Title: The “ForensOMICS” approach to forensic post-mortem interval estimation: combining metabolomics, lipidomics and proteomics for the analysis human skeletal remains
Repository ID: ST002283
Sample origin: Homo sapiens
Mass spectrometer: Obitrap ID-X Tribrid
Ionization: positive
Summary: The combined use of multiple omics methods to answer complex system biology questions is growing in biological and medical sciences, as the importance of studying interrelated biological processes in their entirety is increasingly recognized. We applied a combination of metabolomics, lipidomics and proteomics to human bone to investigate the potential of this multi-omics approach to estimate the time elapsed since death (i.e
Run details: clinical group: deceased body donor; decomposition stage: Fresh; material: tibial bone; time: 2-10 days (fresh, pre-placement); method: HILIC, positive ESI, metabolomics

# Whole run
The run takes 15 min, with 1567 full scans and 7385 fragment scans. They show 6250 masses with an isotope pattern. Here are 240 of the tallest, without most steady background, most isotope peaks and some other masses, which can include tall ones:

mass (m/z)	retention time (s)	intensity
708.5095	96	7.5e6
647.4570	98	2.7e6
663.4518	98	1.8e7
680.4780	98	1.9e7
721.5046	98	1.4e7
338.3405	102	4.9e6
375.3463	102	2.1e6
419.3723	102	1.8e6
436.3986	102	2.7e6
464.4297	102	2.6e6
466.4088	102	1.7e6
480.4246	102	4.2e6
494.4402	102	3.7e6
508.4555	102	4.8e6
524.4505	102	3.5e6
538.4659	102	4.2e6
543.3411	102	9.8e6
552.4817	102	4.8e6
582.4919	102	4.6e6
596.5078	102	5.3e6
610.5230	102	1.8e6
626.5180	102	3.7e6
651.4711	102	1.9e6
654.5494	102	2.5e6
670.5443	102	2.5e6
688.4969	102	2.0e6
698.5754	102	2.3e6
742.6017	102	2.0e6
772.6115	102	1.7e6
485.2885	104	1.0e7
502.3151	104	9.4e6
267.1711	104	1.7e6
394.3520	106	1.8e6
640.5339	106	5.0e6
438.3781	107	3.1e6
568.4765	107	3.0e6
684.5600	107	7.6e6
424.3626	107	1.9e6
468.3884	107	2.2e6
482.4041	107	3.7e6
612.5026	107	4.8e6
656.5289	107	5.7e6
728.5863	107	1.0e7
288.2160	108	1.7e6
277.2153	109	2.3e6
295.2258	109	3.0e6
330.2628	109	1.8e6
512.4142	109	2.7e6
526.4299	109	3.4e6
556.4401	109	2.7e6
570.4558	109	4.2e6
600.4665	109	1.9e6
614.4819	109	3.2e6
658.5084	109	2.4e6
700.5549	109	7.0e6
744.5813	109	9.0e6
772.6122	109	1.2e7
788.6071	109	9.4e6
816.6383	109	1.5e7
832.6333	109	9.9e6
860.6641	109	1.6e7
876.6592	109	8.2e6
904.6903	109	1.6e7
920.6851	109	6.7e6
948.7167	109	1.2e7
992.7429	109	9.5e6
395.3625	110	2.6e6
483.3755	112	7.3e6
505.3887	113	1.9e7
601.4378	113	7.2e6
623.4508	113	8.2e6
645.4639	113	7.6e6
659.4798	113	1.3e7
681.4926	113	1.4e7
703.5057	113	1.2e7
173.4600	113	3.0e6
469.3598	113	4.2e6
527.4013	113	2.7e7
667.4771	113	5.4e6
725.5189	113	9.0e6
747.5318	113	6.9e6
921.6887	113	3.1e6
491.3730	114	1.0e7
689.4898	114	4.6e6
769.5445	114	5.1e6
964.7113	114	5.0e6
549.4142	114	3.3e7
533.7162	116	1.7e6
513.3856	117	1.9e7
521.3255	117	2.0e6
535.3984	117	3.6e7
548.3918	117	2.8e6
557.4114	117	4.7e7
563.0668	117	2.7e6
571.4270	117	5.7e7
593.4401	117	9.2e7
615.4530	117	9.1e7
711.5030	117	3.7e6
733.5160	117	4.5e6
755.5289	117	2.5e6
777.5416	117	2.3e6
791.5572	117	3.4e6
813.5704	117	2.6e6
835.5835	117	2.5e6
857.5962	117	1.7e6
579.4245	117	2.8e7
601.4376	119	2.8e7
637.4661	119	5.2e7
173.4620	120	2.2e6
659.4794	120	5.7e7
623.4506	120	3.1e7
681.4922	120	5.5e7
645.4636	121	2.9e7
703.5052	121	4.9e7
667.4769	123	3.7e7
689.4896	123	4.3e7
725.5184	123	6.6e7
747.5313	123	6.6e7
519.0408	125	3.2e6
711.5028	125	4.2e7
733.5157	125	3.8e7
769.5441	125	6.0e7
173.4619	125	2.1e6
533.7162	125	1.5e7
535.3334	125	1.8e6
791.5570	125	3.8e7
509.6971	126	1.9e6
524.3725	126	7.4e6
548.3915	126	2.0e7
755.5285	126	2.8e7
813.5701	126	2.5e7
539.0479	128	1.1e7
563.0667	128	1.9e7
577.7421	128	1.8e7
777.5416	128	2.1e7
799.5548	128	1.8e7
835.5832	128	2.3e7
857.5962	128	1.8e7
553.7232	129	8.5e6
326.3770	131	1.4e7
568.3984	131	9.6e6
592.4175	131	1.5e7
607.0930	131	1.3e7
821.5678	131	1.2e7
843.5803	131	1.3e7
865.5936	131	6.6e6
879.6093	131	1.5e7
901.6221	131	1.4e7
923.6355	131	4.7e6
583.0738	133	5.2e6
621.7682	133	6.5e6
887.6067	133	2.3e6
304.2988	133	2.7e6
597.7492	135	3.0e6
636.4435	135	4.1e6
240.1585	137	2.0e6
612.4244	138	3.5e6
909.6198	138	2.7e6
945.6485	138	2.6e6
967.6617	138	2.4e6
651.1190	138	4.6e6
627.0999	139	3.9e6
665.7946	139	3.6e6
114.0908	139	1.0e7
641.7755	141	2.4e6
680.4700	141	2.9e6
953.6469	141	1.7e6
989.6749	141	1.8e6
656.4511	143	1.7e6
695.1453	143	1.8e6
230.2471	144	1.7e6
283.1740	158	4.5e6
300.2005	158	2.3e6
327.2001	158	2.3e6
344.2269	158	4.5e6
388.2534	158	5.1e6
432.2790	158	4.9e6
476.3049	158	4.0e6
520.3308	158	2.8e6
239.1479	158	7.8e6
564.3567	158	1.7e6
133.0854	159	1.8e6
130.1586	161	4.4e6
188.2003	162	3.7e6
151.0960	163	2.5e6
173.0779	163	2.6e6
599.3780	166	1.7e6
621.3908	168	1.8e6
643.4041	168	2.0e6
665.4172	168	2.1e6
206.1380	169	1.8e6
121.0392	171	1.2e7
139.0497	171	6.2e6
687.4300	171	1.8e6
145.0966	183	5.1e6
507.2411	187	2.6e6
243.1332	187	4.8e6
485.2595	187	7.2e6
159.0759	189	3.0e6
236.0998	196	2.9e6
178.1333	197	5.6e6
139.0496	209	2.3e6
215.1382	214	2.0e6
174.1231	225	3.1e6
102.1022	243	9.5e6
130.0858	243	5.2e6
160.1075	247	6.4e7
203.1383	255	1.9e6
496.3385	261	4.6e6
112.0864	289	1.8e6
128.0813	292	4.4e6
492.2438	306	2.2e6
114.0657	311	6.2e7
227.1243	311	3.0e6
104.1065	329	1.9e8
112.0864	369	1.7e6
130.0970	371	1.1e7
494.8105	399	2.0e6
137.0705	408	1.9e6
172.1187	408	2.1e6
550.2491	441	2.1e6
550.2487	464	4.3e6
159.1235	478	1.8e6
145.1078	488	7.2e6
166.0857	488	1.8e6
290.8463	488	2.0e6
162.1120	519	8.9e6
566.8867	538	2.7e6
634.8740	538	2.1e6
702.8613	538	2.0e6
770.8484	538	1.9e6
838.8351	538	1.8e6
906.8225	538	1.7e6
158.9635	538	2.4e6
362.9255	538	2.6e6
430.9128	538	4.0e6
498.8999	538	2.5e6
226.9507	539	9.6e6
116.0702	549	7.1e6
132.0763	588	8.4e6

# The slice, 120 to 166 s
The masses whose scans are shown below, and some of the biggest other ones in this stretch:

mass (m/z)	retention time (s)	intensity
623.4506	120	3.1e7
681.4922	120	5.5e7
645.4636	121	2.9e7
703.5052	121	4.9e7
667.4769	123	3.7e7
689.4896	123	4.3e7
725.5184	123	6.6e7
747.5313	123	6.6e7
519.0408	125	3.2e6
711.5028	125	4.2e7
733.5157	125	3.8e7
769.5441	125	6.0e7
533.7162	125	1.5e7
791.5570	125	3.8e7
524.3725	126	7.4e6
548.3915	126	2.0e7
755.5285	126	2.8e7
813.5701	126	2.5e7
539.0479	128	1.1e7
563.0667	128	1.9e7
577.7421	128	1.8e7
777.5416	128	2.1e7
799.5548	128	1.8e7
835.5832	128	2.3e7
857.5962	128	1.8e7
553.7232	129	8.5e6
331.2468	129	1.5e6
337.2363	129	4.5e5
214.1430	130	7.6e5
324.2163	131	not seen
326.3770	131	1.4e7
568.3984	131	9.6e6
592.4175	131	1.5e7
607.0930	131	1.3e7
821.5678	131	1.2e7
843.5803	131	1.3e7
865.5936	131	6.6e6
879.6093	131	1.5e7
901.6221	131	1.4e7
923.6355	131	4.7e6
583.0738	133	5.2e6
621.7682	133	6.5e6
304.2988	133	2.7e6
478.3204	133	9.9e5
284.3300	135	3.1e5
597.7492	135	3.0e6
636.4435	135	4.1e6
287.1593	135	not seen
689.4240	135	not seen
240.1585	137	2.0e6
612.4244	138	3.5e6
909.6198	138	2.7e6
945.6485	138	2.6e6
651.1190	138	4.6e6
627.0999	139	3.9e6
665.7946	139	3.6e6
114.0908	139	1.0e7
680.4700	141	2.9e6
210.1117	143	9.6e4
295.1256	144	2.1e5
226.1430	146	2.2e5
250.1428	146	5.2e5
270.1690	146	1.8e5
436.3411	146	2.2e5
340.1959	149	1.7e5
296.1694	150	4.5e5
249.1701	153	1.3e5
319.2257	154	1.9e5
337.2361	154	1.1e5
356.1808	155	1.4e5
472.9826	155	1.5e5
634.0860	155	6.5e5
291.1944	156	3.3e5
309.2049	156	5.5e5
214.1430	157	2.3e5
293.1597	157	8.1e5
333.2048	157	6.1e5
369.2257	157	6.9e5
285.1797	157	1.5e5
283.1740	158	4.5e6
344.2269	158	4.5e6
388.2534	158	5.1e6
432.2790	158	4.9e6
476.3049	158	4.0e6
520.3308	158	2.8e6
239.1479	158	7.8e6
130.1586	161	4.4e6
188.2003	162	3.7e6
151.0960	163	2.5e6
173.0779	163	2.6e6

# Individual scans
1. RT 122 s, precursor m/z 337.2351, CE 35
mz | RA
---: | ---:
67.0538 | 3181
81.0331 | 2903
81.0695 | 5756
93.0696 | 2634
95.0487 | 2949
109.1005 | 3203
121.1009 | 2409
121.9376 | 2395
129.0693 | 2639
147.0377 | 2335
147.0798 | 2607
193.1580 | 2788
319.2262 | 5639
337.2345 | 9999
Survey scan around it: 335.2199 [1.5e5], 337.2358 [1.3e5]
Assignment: The ion is C20H33O4+. This scan alone may not settle the call. (p = 0.91).
Peak formulas, by exact mass:
m/z 67.0538 C5H7+
m/z 81.0331 C5H5O+
m/z 81.0695 C6H9+
m/z 93.0696 C7H9+
m/z 95.0487 C6H7O+
m/z 109.1005 C8H13+
m/z 121.1009 C9H13+
m/z 129.0693 C10H9+
m/z 147.0798 C10H11O+
m/z 193.1580 C13H21O+
m/z 337.2345 C20H33O4+ precursor

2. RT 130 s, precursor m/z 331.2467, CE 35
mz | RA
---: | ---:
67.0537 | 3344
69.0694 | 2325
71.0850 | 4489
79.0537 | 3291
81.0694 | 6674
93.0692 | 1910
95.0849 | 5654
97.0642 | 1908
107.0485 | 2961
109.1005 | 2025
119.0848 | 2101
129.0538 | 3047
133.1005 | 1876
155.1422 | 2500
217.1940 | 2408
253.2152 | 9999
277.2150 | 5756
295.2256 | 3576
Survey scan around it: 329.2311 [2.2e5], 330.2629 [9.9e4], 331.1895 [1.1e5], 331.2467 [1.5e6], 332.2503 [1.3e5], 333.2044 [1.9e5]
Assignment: C18H35O5+; most likely C18H34O5 as [M+H]+. No structure assigned. (p = 0.98).
Peak formulas, by exact mass:
m/z 67.0537 C5H7+
m/z 69.0694 C5H9+
m/z 71.0850 C5H11+
m/z 79.0537 C6H7+
m/z 81.0694 C6H9+
m/z 93.0692 C7H9+
m/z 95.0849 C7H11+
m/z 97.0642 C6H9O+
m/z 107.0485 C7H7O+
m/z 109.1005 C8H13+
m/z 119.0848 C9H11+
m/z 129.0538 C6H9O3+
m/z 133.1005 C10H13+
m/z 155.1422 C10H19O+
m/z 217.1940 C16H25+
m/z 253.2152 C16H29O2+ loss of C2H6O3
m/z 277.2150 C18H29O2+ loss of 3 H2O
m/z 295.2256 C18H31O3+ loss of 2 H2O

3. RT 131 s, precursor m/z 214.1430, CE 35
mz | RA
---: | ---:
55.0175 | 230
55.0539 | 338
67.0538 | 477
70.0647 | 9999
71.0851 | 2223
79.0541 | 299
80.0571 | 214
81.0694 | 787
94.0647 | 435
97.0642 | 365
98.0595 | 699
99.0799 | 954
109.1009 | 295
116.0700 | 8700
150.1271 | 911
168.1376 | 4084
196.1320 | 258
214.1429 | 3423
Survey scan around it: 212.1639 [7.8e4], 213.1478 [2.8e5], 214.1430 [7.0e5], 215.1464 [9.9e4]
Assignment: C11H20NO3+; most likely C11H19NO3 as [M+H]+. No structure assigned. (p = 0.96). Likely class: Carboxylic acids and derivatives.
Peak formulas, by exact mass:
m/z 67.0538 C5H7+
m/z 70.0647 C4H8N+
m/z 71.0851 C5H11+
m/z 81.0694 C6H9+
m/z 94.0647 C6H8N+
m/z 98.0595 C5H8NO+
m/z 99.0799 C6H11O+
m/z 116.0700 C5H10NO2+ loss of C6H10O
m/z 150.1271 C10H16N+ loss of CH2O2 + H2O
m/z 168.1376 C10H18NO+ loss of CH2O2
m/z 214.1429 C11H20NO3+ precursor
Possible structures for C11H19NO3 [M+H]+ (probability):
11% 1-(4-methylpentanoyl)pyrrolidine-2-carboxylic acid, CC(C)CCC(=O)N1CCCC1C(=O)O (in silico)
8% 1-hexanoylpyrrolidine-2-carboxylic acid, CCCCCC(=O)N1CCCC1C(=O)O
81% not listed

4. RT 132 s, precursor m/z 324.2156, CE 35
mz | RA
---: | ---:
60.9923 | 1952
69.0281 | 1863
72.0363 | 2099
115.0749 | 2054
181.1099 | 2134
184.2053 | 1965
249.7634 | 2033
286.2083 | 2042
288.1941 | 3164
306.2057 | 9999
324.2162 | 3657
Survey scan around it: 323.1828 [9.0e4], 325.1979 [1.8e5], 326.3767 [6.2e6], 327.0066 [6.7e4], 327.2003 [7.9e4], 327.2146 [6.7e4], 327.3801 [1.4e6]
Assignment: The ion is C18H30NO4+. (p = 0.97).
Peak formulas, by exact mass:
m/z 60.9923 CHO3+
m/z 115.0749 C6H11O2+
m/z 184.2053 C12H26N+
m/z 288.1941 C18H26NO2+ loss of 2 H2O
m/z 306.2057 C18H28NO3+ loss of H2O
m/z 324.2162 C18H30NO4+ precursor
Possible structures for C18H29NO4 [M+H]+ (probability):
12% CC1(CCC(=O)O)C(=NO)CCC2C1CCC1(C)C(O)CCC21
88% not listed

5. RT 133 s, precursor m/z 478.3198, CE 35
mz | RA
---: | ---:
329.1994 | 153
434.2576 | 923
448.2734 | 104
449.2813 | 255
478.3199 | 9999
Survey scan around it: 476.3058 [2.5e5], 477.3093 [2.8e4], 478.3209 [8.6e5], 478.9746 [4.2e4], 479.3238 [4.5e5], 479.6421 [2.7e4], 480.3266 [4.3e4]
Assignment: C33H40N3+; most likely C33H39N3 as [M+H]+. No structure assigned. (p = 0.92).
Peak formulas, by exact mass:
m/z 329.1994 C23H25N2+
m/z 434.2576 C30H32N3+ loss of C3H8
m/z 448.2734 C31H34N3+ loss of C2H6
m/z 449.2813 C31H35N3+•
m/z 478.3199 C33H40N3+ precursor
Possible structures (probability):
46% CCN=C1C=CC(=C(c2ccc(N(CC)CC)cc2)c2ccc(N(CC)CC)cc2)c2ccccc21 as [M+H]+
15% cascade blue, CCNc1cc(C(=C2C=CC(=[N+](CC)CC)C=C2)c2ccc(N(CC)CC)cc2)cc2ccccc12 as [M]+
5% CCN(CC)c1ccc(C(c2ccc(N(CC)CC)cc2)c2ccc(N3CC3)c3ccccc23)cc1 as [M+H]+
34% not listed

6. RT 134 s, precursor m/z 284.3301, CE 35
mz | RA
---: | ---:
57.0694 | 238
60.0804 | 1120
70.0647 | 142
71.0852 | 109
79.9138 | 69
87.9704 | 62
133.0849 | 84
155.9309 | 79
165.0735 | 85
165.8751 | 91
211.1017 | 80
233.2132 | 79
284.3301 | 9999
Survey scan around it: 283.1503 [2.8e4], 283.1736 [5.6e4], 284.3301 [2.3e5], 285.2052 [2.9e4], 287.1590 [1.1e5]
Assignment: C19H42N+; most likely C19H42N as [M]+. No structure assigned. (p = 0.95).
Peak formulas, by exact mass:
m/z 57.0694 C4H9+
m/z 60.0804 C3H10N+
m/z 71.0852 C5H11+
m/z 284.3301 C19H42N+ precursor
Possible structures for C19H42N [M]+ (probability):
17% cetrimonium, CCCCCCCCCCCCCCCC[N+](C)(C)C
83% not listed

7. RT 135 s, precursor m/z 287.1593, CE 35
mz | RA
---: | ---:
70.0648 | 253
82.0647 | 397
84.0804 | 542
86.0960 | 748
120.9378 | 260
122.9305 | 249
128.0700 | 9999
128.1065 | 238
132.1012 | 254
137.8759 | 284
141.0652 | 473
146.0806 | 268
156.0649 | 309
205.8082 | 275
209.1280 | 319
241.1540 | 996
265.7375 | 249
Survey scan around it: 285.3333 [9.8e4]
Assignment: C13H23N2O5+; most likely C13H22N2O5 as [M+H]+. No structure assigned. (p = 0.93).
Peak formulas, by exact mass:
m/z 84.0804 C5H10N+
m/z 86.0960 C5H12N+
m/z 128.0700 C6H10NO2+
m/z 141.0652 C6H9N2O2+
m/z 241.1540 C12H21N2O3+ loss of CH2O2

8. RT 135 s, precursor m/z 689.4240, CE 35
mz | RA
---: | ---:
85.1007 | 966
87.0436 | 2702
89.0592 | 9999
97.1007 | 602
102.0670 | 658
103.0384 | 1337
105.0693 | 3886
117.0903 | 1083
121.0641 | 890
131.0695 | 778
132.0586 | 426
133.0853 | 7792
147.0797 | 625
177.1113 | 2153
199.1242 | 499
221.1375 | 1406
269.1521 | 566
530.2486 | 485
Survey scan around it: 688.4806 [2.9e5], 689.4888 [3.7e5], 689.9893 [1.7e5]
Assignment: Formula candidates: C39H61O10+ 0.75. If right, neutral C39H60O10, [M+H]+. Under C39H61O10+: assigned product ions: 269.1521 C18H21O2+, 147.0797 C10H11O+, 131.0695 C6H11O3+, 121.0641 C8H9O+, 117.0903 C6H13O2+, 105.0693 C8H9+, 103.0384 C4H7O3+, 97.1007 C7H13+, 87.0436 C4H7O2+, 85.1007 C6H13+.

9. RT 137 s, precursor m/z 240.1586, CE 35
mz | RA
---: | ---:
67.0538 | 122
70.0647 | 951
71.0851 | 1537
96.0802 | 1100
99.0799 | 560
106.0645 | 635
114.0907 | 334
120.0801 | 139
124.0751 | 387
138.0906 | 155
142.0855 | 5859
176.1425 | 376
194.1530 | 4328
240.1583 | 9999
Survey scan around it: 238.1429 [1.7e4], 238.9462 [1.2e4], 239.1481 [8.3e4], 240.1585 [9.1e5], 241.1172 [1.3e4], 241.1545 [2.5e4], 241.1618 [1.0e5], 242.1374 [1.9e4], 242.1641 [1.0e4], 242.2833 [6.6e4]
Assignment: C13H22NO3+; most likely C13H21NO3 as [M+H]+. No structure assigned. (p = 0.71).
Peak formulas, by exact mass:
m/z 70.0647 C4H8N+
m/z 71.0851 C5H11+
m/z 96.0802 C6H10N+
m/z 99.0799 C6H11O+
m/z 106.0645 C7H8N+
m/z 114.0907 C6H12NO+
m/z 124.0751 C7H10NO+
m/z 142.0855 C7H12NO2+ loss of C6H10O
m/z 176.1425 C12H18N+ loss of CH2O2 + H2O
m/z 194.1530 C12H20NO+ loss of CH2O2
m/z 240.1583 C13H22NO3+ precursor

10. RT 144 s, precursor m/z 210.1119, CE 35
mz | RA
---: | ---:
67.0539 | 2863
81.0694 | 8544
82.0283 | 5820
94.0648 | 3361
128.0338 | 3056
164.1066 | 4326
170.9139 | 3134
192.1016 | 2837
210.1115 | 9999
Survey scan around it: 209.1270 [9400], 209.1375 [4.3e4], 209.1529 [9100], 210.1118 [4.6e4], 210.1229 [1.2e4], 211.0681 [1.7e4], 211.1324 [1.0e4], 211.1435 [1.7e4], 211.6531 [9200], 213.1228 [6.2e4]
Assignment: The ion is C11H16NO3+. (p = 0.99).
Peak formulas, by exact mass:
m/z 67.0539 C5H7+
m/z 81.0694 C6H9+
m/z 82.0283 C4H4NO+
m/z 94.0648 C6H8N+
m/z 128.0338 C5H6NO3+ loss of C6H10
m/z 164.1066 C10H14NO+ loss of CH2O2
m/z 192.1016 C11H14NO2+ loss of H2O
m/z 210.1115 C11H16NO3+ precursor
Possible structures for C11H15NO3 [M+H]+ (probability):
32% 5-cyclohexyl-3-methyl-1,2-oxazole-4-carboxylic acid, Cc1noc(C2CCCCC2)c1C(=O)O
3% 2-cyclohexyl-5-methyl-1,3-oxazole-4-carboxylic acid, Cc1oc(C2CCCCC2)nc1C(=O)O
65% not listed

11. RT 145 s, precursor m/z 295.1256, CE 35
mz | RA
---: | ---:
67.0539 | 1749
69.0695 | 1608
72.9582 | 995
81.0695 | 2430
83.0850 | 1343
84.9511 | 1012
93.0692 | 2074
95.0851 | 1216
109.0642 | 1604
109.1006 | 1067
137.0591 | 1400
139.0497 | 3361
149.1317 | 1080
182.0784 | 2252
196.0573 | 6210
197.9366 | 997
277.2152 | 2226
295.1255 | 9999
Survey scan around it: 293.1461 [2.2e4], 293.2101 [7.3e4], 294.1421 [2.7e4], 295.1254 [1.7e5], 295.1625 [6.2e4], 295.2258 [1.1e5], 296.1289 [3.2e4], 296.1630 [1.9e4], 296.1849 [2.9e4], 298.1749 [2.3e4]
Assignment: The ion is C12H20N2NaO5+. This ion alone may not settle the call. (p = 0.97).
Peak formulas, by exact mass:
m/z 67.0539 C5H7+
m/z 69.0695 C5H9+
m/z 81.0695 C6H9+
m/z 83.0850 C6H11+
m/z 93.0692 C7H9+
m/z 95.0851 C7H11+
m/z 109.0642 C7H9O+
m/z 109.1006 C8H13+
m/z 137.0591 C8H9O2+
m/z 139.0497 C6H7N2O2+
m/z 149.1317 C11H17+
m/z 182.0784 C7H13NNaO3+
m/z 196.0573 C7H11NNaO4+ loss of C5H9NO
m/z 295.1255 C12H20N2NaO5+ precursor

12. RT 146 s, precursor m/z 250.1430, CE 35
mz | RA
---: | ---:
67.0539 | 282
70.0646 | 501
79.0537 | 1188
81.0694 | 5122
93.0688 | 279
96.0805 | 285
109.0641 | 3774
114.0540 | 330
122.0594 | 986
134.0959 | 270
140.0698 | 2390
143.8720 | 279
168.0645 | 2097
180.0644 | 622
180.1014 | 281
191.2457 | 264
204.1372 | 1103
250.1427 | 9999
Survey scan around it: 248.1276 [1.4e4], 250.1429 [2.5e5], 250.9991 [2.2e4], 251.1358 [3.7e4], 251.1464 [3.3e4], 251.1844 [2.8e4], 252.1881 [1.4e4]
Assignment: The ion is C14H20NO3+. (p = 1.00).
Peak formulas, by exact mass:
m/z 67.0539 C5H7+
m/z 70.0646 C4H8N+
m/z 79.0537 C6H7+
m/z 81.0694 C6H9+
m/z 93.0688 C7H9+
m/z 96.0805 C6H10N+
m/z 109.0641 C7H9O+
m/z 114.0540 C5H8NO2+
m/z 122.0594 C7H8NO+
m/z 134.0959 C9H12N+
m/z 140.0698 C7H10NO2+
m/z 168.0645 C8H10NO3+ loss of C6H10
m/z 180.0644 C9H10NO3+ loss of C5H10
m/z 180.1014 C10H14NO2+ loss of C4H6O
m/z 204.1372 C13H18NO+ loss of CH2O2
m/z 250.1427 C14H20NO3+ precursor

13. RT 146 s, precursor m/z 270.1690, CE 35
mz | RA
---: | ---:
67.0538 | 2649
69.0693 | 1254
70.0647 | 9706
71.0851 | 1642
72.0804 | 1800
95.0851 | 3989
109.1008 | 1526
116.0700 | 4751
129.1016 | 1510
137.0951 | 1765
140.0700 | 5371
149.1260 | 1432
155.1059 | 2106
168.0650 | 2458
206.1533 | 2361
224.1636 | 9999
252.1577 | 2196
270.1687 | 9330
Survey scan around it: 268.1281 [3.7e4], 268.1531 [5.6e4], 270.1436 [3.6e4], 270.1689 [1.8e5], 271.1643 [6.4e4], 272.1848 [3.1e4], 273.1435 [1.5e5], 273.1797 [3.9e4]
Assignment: C14H24NO4+; most likely C14H23NO4 as [M+H]+. No structure assigned. (p = 0.85).
Peak formulas, by exact mass:
m/z 67.0538 C5H7+
m/z 69.0693 C5H9+
m/z 70.0647 C4H8N+
m/z 71.0851 C5H11+
m/z 72.0804 C4H10N+
m/z 95.0851 C7H11+
m/z 109.1008 C8H13+
m/z 116.0700 C5H10NO2+
m/z 137.0951 C9H13O+
m/z 140.0700 C7H10NO2+
m/z 155.1059 C9H15O2+
m/z 168.0650 C8H10NO3+
m/z 206.1533 C13H20NO+ loss of CH2O2 + H2O
m/z 224.1636 C13H22NO2+ loss of CH2O2
m/z 252.1577 C14H22NO3+ loss of H2O
m/z 270.1687 C14H24NO4+ precursor

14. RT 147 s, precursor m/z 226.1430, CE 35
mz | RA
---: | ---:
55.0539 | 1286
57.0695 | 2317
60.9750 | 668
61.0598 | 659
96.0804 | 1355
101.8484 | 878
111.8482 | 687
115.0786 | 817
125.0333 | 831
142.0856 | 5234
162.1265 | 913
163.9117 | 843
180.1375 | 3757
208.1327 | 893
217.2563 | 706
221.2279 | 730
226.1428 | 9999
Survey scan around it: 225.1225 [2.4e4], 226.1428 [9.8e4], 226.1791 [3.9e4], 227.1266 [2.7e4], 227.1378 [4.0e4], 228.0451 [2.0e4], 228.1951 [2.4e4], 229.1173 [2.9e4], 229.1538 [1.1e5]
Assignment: The ion is C12H20NO3+. (p = 0.98).
Peak formulas, by exact mass:
m/z 55.0539 C4H7+
m/z 57.0695 C4H9+
m/z 96.0804 C6H10N+
m/z 142.0856 C7H12NO2+ loss of C5H8O
m/z 162.1265 C11H16N+ loss of CH2O2 + H2O
m/z 180.1375 C11H18NO+ loss of CH2O2
m/z 208.1327 C12H18NO2+ loss of H2O
m/z 226.1428 C12H20NO3+ precursor

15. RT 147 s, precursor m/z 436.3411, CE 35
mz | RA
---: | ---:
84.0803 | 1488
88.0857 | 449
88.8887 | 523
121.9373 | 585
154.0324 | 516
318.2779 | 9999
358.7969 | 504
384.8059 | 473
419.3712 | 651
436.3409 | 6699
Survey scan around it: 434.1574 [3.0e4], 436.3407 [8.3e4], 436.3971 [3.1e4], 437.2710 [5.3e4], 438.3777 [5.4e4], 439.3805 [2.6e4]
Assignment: Best ion formula, uncertain: C26H46NO4+. (p = 0.82).
Peak formulas, by exact mass:
m/z 84.0803 C5H10N+
m/z 318.2779 C21H36NO+
m/z 436.3409 C26H46NO4+ precursor

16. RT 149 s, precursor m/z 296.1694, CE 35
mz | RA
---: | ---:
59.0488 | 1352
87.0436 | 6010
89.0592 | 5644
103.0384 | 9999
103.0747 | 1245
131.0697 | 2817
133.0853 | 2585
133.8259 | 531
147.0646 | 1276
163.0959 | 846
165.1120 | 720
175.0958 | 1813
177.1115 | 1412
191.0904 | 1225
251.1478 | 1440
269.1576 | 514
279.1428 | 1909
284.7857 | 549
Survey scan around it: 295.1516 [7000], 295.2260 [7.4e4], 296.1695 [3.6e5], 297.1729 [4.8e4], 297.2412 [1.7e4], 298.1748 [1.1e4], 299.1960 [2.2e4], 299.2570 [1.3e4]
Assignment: The ion is C12H26NO7+. (p = 0.91).
Peak formulas, by exact mass:
m/z 59.0488 C3H7O+
m/z 87.0436 C4H7O2+
m/z 89.0592 C4H9O2+
m/z 103.0384 C4H7O3+
m/z 103.0747 C5H11O2+
m/z 131.0697 C6H11O3+
m/z 133.0853 C6H13O3+
m/z 147.0646 C6H11O4+
m/z 163.0959 C7H15O4+
m/z 165.1120 C7H17O4+
m/z 175.0958 C8H15O4+
m/z 177.1115 C8H17O4+
m/z 191.0904 C8H15O5+
m/z 251.1478 C11H23O6+ loss of CH3NO
m/z 269.1576 C11H25O7+ loss of HCN
m/z 279.1428 C12H23O7+ loss of NH3

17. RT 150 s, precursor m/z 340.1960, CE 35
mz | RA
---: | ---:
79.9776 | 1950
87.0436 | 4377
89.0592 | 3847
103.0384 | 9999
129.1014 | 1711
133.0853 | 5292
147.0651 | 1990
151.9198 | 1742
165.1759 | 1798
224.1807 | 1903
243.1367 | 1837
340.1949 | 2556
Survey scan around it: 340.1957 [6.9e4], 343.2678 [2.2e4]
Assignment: The ion is C14H30NO8+. (p = 0.99).
Peak formulas, by exact mass:
m/z 87.0436 C4H7O2+
m/z 89.0592 C4H9O2+
m/z 103.0384 C4H7O3+
m/z 133.0853 C6H13O3+
m/z 147.0651 C6H11O4+
m/z 340.1949 C14H30NO8+ precursor
Possible structures for C14H26O8 [M+NH4]+ (probability):
12% 1,4,7,10,13,16,19-heptaoxacyclohenicosan-2-one, O=C1COCCOCCOCCOCCOCCOCCO1
5% C=COCCOCCOCCOCCOCCOCC(=O)O
3% CC(C)(C)OC(=O)COCCOCCOCCOCC(=O)O
80% not listed

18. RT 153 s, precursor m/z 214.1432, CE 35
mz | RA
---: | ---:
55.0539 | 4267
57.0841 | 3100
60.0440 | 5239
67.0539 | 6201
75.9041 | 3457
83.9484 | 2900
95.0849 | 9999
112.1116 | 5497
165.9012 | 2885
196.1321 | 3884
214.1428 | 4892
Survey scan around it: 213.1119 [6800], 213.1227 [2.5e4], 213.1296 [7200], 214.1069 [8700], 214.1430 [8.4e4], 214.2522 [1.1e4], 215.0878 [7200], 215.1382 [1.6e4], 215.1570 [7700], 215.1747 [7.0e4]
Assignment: The ion is C11H20NO3+. (p = 0.99). Likely class: Carboxylic acids and derivatives.
Peak formulas, by exact mass:
m/z 55.0539 C4H7+
m/z 60.0440 C2H6NO+
m/z 67.0539 C5H7+
m/z 95.0849 C7H11+
m/z 112.1116 C7H14N+
m/z 196.1321 C11H18NO2+ loss of H2O
m/z 214.1428 C11H20NO3+ precursor

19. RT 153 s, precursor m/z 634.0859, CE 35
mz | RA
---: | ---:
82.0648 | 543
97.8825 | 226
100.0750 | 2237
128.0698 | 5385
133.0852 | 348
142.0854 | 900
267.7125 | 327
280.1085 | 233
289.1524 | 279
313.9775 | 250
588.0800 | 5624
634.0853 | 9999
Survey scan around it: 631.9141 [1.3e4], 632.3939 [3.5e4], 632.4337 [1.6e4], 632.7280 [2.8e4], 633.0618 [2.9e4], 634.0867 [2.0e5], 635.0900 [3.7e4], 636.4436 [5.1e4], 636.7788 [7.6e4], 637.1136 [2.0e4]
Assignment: Losses from the precursor: CH2O2 to 588.0800.

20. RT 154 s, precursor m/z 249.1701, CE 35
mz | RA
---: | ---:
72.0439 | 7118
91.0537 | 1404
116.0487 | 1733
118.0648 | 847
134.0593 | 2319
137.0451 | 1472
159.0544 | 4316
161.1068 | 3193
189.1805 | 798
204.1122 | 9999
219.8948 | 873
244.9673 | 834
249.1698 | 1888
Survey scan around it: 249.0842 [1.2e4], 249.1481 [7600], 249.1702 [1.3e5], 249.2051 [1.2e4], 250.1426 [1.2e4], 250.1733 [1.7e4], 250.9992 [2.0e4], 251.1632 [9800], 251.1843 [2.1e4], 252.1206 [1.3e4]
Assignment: C13H21N4O+; most likely C13H20N4O as [M+H]+. No structure assigned. (p = 0.91).
Peak formulas, by exact mass:
m/z 72.0439 C3H6NO+
m/z 91.0537 C7H7+
m/z 116.0487 C8H6N+
m/z 118.0648 C8H8N+
m/z 134.0593 C8H8NO+
m/z 137.0451 C5H5N4O+
m/z 161.1068 C10H13N2+ loss of C3H8N2O
m/z 204.1122 C11H14N3O+ loss of C2H7N
m/z 249.1698 C13H21N4O+ precursor

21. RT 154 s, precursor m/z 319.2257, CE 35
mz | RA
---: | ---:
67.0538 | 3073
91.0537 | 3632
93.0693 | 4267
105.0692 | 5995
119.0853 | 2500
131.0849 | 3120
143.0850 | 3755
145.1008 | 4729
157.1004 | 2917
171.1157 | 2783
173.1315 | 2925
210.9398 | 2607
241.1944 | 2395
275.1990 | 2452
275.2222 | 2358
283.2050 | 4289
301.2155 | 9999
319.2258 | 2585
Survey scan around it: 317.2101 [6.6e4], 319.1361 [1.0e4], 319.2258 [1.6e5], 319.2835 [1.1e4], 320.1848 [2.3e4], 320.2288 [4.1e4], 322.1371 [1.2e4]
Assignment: The ion is C20H31O3+. (p = 1.00).
Peak formulas, by exact mass:
m/z 67.0538 C5H7+
m/z 91.0537 C7H7+
m/z 93.0693 C7H9+
m/z 105.0692 C8H9+
m/z 119.0853 C9H11+
m/z 131.0849 C10H11+
m/z 143.0850 C11H11+
m/z 145.1008 C11H13+
m/z 157.1004 C12H13+
m/z 171.1157 C13H15+
m/z 173.1315 C13H17+
m/z 241.1944 C18H25+ loss of C2H6O3
m/z 275.1990 C18H27O2+ loss of C2H4O
m/z 283.2050 C20H27O+ loss of 2 H2O
m/z 301.2155 C20H29O2+ loss of H2O
m/z 319.2258 C20H31O3+ precursor

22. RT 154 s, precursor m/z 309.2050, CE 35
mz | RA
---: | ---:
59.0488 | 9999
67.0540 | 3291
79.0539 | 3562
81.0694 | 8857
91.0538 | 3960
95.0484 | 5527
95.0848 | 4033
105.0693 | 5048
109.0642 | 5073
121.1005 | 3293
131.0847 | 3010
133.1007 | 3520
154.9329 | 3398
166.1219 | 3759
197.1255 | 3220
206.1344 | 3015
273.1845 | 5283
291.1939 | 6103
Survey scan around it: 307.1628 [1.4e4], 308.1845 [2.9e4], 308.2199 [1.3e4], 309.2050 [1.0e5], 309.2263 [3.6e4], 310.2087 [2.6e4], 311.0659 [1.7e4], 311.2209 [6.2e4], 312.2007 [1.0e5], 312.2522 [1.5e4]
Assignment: The ion is C18H29O4+. (p = 1.00).
Peak formulas, by exact mass:
m/z 59.0488 C3H7O+
m/z 67.0540 C5H7+
m/z 79.0539 C6H7+
m/z 81.0694 C6H9+
m/z 91.0538 C7H7+
m/z 95.0484 C6H7O+
m/z 95.0848 C7H11+
m/z 105.0693 C8H9+
m/z 109.0642 C7H9O+
m/z 121.1005 C9H13+
m/z 131.0847 C10H11+
m/z 133.1007 C10H13+
m/z 291.1939 C18H27O3+ loss of H2O

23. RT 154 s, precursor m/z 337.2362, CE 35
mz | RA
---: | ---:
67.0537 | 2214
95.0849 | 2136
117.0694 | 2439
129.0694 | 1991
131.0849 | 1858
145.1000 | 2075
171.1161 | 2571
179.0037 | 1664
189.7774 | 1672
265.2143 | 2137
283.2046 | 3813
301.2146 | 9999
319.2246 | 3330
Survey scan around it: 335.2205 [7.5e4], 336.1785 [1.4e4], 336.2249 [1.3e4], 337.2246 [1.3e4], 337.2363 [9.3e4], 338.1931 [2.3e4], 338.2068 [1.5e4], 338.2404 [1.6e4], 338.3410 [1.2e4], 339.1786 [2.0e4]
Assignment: The ion is C20H33O4+. (p = 1.00). Likely class: Fatty Acyls.
Peak formulas, by exact mass:
m/z 67.0537 C5H7+
m/z 95.0849 C7H11+
m/z 117.0694 C9H9+
m/z 129.0694 C10H9+
m/z 131.0849 C10H11+
m/z 145.1000 C11H13+
m/z 171.1161 C13H15+
m/z 265.2143 C17H29O2+ loss of C3H4O2
m/z 283.2046 C20H27O+ loss of 3 H2O
m/z 301.2146 C20H29O2+ loss of 2 H2O
m/z 319.2246 C20H31O3+ loss of H2O

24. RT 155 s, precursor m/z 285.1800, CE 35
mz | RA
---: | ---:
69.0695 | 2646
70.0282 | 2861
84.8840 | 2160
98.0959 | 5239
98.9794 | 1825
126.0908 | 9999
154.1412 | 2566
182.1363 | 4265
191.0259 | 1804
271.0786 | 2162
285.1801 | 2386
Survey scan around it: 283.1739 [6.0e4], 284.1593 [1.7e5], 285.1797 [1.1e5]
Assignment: Best ion formula, uncertain: C14H25N2O4+. (p = 0.51).
Peak formulas, by exact mass:
m/z 69.0695 C5H9+
m/z 70.0282 C3H4NO+
m/z 98.0959 C6H12N+
m/z 126.0908 C7H12NO+
m/z 285.1801 C14H25N2O4+ precursor

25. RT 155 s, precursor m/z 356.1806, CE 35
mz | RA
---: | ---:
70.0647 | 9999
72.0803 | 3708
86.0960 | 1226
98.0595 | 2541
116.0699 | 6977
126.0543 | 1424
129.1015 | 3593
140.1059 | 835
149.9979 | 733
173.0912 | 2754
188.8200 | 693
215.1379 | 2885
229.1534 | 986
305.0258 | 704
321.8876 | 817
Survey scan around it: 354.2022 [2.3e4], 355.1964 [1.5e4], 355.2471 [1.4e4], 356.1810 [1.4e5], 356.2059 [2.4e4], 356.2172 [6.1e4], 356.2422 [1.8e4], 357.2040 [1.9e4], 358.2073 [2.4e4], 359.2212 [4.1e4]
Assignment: Best ion formula, uncertain: C16H26N3O6+. (p = 0.68).
Peak formulas, by exact mass:
m/z 70.0647 C4H8N+
m/z 72.0803 C4H10N+
m/z 86.0960 C5H12N+
m/z 98.0595 C5H8NO+
m/z 116.0699 C5H10NO2+
m/z 126.0543 C6H8NO2+
m/z 129.1015 C6H13N2O+
m/z 140.1059 C8H14NO+
m/z 173.0912 C7H13N2O3+
m/z 215.1379 C10H19N2O3+
m/z 229.1534 C11H21N2O3+

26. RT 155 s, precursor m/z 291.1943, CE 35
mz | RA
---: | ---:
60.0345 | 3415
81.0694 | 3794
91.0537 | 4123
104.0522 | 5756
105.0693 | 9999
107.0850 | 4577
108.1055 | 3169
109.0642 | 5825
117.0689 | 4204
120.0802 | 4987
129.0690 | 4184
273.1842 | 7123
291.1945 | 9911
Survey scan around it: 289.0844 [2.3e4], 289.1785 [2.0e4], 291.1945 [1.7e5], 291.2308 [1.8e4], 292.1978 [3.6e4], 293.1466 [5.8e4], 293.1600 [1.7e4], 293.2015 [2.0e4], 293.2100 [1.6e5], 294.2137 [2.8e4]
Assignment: Elutes with scan 22, which has this ion among its fragments, so it may be a piece broken off in the ion source. Without that clue: Precursor ion composition C18H27O3+; no structure assigned.
Peak formulas, by exact mass:
m/z 81.0694 C6H9+
m/z 91.0537 C7H7+
m/z 105.0693 C8H9+
m/z 107.0850 C8H11+
m/z 109.0642 C7H9O+
m/z 117.0689 C9H9+
m/z 129.0690 C10H9+
m/z 273.1842 C18H25O2+ loss of H2O
m/z 291.1945 C18H27O3+ precursor

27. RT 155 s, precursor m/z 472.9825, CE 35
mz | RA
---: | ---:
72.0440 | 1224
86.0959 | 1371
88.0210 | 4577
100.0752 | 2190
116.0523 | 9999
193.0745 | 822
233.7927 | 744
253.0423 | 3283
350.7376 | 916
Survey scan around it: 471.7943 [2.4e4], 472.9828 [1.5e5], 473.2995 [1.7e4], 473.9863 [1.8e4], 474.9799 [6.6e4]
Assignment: Unassigned.

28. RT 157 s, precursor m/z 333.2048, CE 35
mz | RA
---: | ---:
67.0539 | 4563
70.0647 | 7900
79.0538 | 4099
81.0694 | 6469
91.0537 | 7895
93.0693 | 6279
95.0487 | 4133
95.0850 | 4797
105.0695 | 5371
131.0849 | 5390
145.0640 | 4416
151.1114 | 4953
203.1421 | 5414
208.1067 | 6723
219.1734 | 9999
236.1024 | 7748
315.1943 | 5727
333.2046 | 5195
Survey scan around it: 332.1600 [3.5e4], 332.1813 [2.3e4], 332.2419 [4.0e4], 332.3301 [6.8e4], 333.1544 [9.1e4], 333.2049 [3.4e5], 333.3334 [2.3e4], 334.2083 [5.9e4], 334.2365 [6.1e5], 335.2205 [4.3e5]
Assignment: Losses from the precursor: H2O to 315.1943.

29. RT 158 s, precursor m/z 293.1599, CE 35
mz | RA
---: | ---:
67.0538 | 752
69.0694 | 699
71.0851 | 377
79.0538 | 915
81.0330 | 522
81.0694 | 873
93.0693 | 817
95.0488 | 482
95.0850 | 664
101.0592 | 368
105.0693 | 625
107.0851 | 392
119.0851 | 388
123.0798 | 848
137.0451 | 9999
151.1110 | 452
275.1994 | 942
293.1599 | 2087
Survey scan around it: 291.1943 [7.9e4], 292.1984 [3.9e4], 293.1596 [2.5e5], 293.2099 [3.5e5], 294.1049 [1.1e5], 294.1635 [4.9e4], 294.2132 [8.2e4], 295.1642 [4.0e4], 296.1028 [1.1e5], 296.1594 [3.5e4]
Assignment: Best ion formula, uncertain: C14H21N4O3+. This spectrum alone may not be enough to confirm it. (p = 0.84) The spectrum may be mixed.
Peak formulas, by exact mass:
m/z 67.0538 C5H7+
m/z 69.0694 C5H9+
m/z 79.0538 C6H7+
m/z 81.0330 C5H5O+
m/z 81.0694 C6H9+
m/z 93.0693 C7H9+
m/z 95.0488 C6H7O+
m/z 95.0850 C7H11+
m/z 105.0693 C8H9+
m/z 123.0798 C8H11O+
m/z 137.0451 C5H5N4O+
m/z 151.1110 C10H15O+
m/z 293.1599 C14H21N4O3+ precursor
Possible structures for C14H20N4O3 [M+H]+ (probability):
25% N=C(N)NCC(O)CCNC(=O)C=Cc1ccc(O)cc1
12% NC(N)=NCCC(O)CNC(=O)C=Cc1ccc(O)cc1
63% not listed

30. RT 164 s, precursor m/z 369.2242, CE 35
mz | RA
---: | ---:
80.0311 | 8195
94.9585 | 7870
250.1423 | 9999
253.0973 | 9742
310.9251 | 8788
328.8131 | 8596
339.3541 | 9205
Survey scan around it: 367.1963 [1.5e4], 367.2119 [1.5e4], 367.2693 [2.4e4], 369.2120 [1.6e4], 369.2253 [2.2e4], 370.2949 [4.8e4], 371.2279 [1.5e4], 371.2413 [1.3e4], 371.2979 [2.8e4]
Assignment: Best ion formula, uncertain: C18H34NaO6+. This ion alone may not settle the call. Some main peaks are unassigned, so the spectrum may be mixed.

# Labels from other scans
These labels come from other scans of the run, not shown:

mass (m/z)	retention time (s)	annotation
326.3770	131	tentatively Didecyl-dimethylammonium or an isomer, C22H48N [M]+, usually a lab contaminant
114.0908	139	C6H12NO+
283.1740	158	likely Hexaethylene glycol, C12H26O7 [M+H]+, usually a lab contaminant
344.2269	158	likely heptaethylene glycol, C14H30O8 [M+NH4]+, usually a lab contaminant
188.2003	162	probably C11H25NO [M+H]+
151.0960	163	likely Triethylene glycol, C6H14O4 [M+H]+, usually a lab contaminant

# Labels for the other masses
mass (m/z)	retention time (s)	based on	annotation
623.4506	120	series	probably an ethoxylated polymer, in a series with steps of C2H4O
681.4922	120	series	probably an ethoxylated polymer, in a series with steps of C2H4O
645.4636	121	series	probably an ethoxylated polymer, in a series with steps of C2H4O
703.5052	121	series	probably an ethoxylated polymer, in a series with steps of C2H4O
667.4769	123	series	probably an ethoxylated polymer, in a series with steps of C2H4O
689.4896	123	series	probably an ethoxylated polymer, in a series with steps of C2H4O
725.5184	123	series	probably an ethoxylated polymer, in a series with steps of C2H4O
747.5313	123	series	probably an ethoxylated polymer, in a series with steps of C2H4O
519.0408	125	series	probably an ethoxylated polymer, in a series with steps of C2H4O
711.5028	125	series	probably an ethoxylated polymer, in a series with steps of C2H4O
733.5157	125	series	probably an ethoxylated polymer, in a series with steps of C2H4O
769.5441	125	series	probably an ethoxylated polymer, in a series with steps of C2H4O
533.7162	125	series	probably an ethoxylated polymer, in a series with steps of C2H4O
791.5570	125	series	probably an ethoxylated polymer, in a series with steps of C2H4O
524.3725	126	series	probably an ethoxylated polymer, in a series with steps of C2H4O
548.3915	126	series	probably an ethoxylated polymer, in a series with steps of C2H4O
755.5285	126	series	probably an ethoxylated polymer, in a series with steps of C2H4O
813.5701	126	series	probably an ethoxylated polymer, in a series with steps of C2H4O
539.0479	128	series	probably an ethoxylated polymer, in a series with steps of C2H4O
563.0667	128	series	probably an ethoxylated polymer, in a series with steps of C2H4O
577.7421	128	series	probably an ethoxylated polymer, in a series with steps of C2H4O
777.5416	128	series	probably an ethoxylated polymer, in a series with steps of C2H4O
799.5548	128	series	probably an ethoxylated polymer, in a series with steps of C2H4O
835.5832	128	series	probably an ethoxylated polymer, in a series with steps of C2H4O
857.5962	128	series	probably an ethoxylated polymer, in a series with steps of C2H4O
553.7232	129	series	probably an ethoxylated polymer, in a series with steps of C2H4O
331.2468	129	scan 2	probably C18H34O5 [M+H]+
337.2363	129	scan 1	probably C20H33O4+
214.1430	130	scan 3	probably C11H19NO3 [M+H]+
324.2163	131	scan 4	C18H30NO4+ (not in the survey scan, so doubtful)
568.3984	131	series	probably an ethoxylated polymer, in a series with steps of C2H4O
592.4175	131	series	probably an ethoxylated polymer, in a series with steps of C2H4O
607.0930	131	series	probably an ethoxylated polymer, in a series with steps of C2H4O
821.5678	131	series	probably an ethoxylated polymer, in a series with steps of C2H4O
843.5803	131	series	probably an ethoxylated polymer, in a series with steps of C2H4O
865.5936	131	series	probably an ethoxylated polymer, in a series with steps of C2H4O
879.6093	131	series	probably an ethoxylated polymer, in a series with steps of C2H4O
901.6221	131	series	probably an ethoxylated polymer, in a series with steps of C2H4O
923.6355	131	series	probably an ethoxylated polymer, in a series with steps of C2H4O
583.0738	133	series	probably an ethoxylated polymer, in a series with steps of C2H4O
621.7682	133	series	probably an ethoxylated polymer, in a series with steps of C2H4O
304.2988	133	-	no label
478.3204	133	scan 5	probably C33H39N3 [M+H]+
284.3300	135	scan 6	probably C19H42N [M]+
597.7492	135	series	probably an ethoxylated polymer, in a series with steps of C2H4O
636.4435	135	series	probably an ethoxylated polymer, in a series with steps of C2H4O
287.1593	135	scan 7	probably C13H22N2O5 [M+H]+ (not in the survey scan, so doubtful)
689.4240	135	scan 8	no label
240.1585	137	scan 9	probably C13H21NO3 [M+H]+
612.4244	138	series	probably an ethoxylated polymer, in a series with steps of C2H4O
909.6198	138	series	probably an ethoxylated polymer, in a series with steps of C2H4O
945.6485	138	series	probably an ethoxylated polymer, in a series with steps of C2H4O
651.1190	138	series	probably an ethoxylated polymer, in a series with steps of C2H4O
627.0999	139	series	probably an ethoxylated polymer, in a series with steps of C2H4O
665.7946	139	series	probably an ethoxylated polymer, in a series with steps of C2H4O
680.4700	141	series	probably an ethoxylated polymer, in a series with steps of C2H4O
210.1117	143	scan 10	C11H16NO3+
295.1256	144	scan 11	probably C12H20N2NaO5+
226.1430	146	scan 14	C12H20NO3+
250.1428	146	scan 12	C14H20NO3+
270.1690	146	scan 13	probably C14H23NO4 [M+H]+
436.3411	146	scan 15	tentatively C26H46NO4+
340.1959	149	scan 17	C14H30NO8+
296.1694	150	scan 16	C12H26NO7+
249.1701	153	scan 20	probably C13H20N4O [M+H]+
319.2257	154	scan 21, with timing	C20H31O3+, probably an in-source fragment of the molecule that gives 337.2361 (C20H33O4+)
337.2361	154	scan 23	C20H33O4+
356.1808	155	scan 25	tentatively C16H26N3O6+
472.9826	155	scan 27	no label
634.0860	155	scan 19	no label
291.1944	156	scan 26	C18H27O3+
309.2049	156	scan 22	C18H29O4+
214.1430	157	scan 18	C11H20NO3+
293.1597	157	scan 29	tentatively C14H21N4O3+ (the spectrum may be mixed)
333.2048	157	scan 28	no label
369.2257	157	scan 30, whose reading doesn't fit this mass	no label
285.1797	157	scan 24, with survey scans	probably an isotope peak of 283.1740, and not the ion that its scan alone suggests
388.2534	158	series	probably an ethoxylated polymer, in a series with steps of C2H4O
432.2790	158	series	probably an ethoxylated polymer, in a series with steps of C2H4O
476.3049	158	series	probably an ethoxylated polymer, in a series with steps of C2H4O
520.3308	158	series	probably an ethoxylated polymer, in a series with steps of C2H4O
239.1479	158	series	probably an ethoxylated polymer, in a series with steps of C2H4O
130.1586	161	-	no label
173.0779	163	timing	probably [M+Na]+ of the molecule that gives 151.0960 (likely Triethylene glycol), usually a lab contaminant

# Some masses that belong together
- At 163 s, 2 masses probably come from one molecule, likely Triethylene glycol (C6H14O4), usually a lab contaminant: 151.0960 [M+H]+ and 173.0779 [M+Na]+.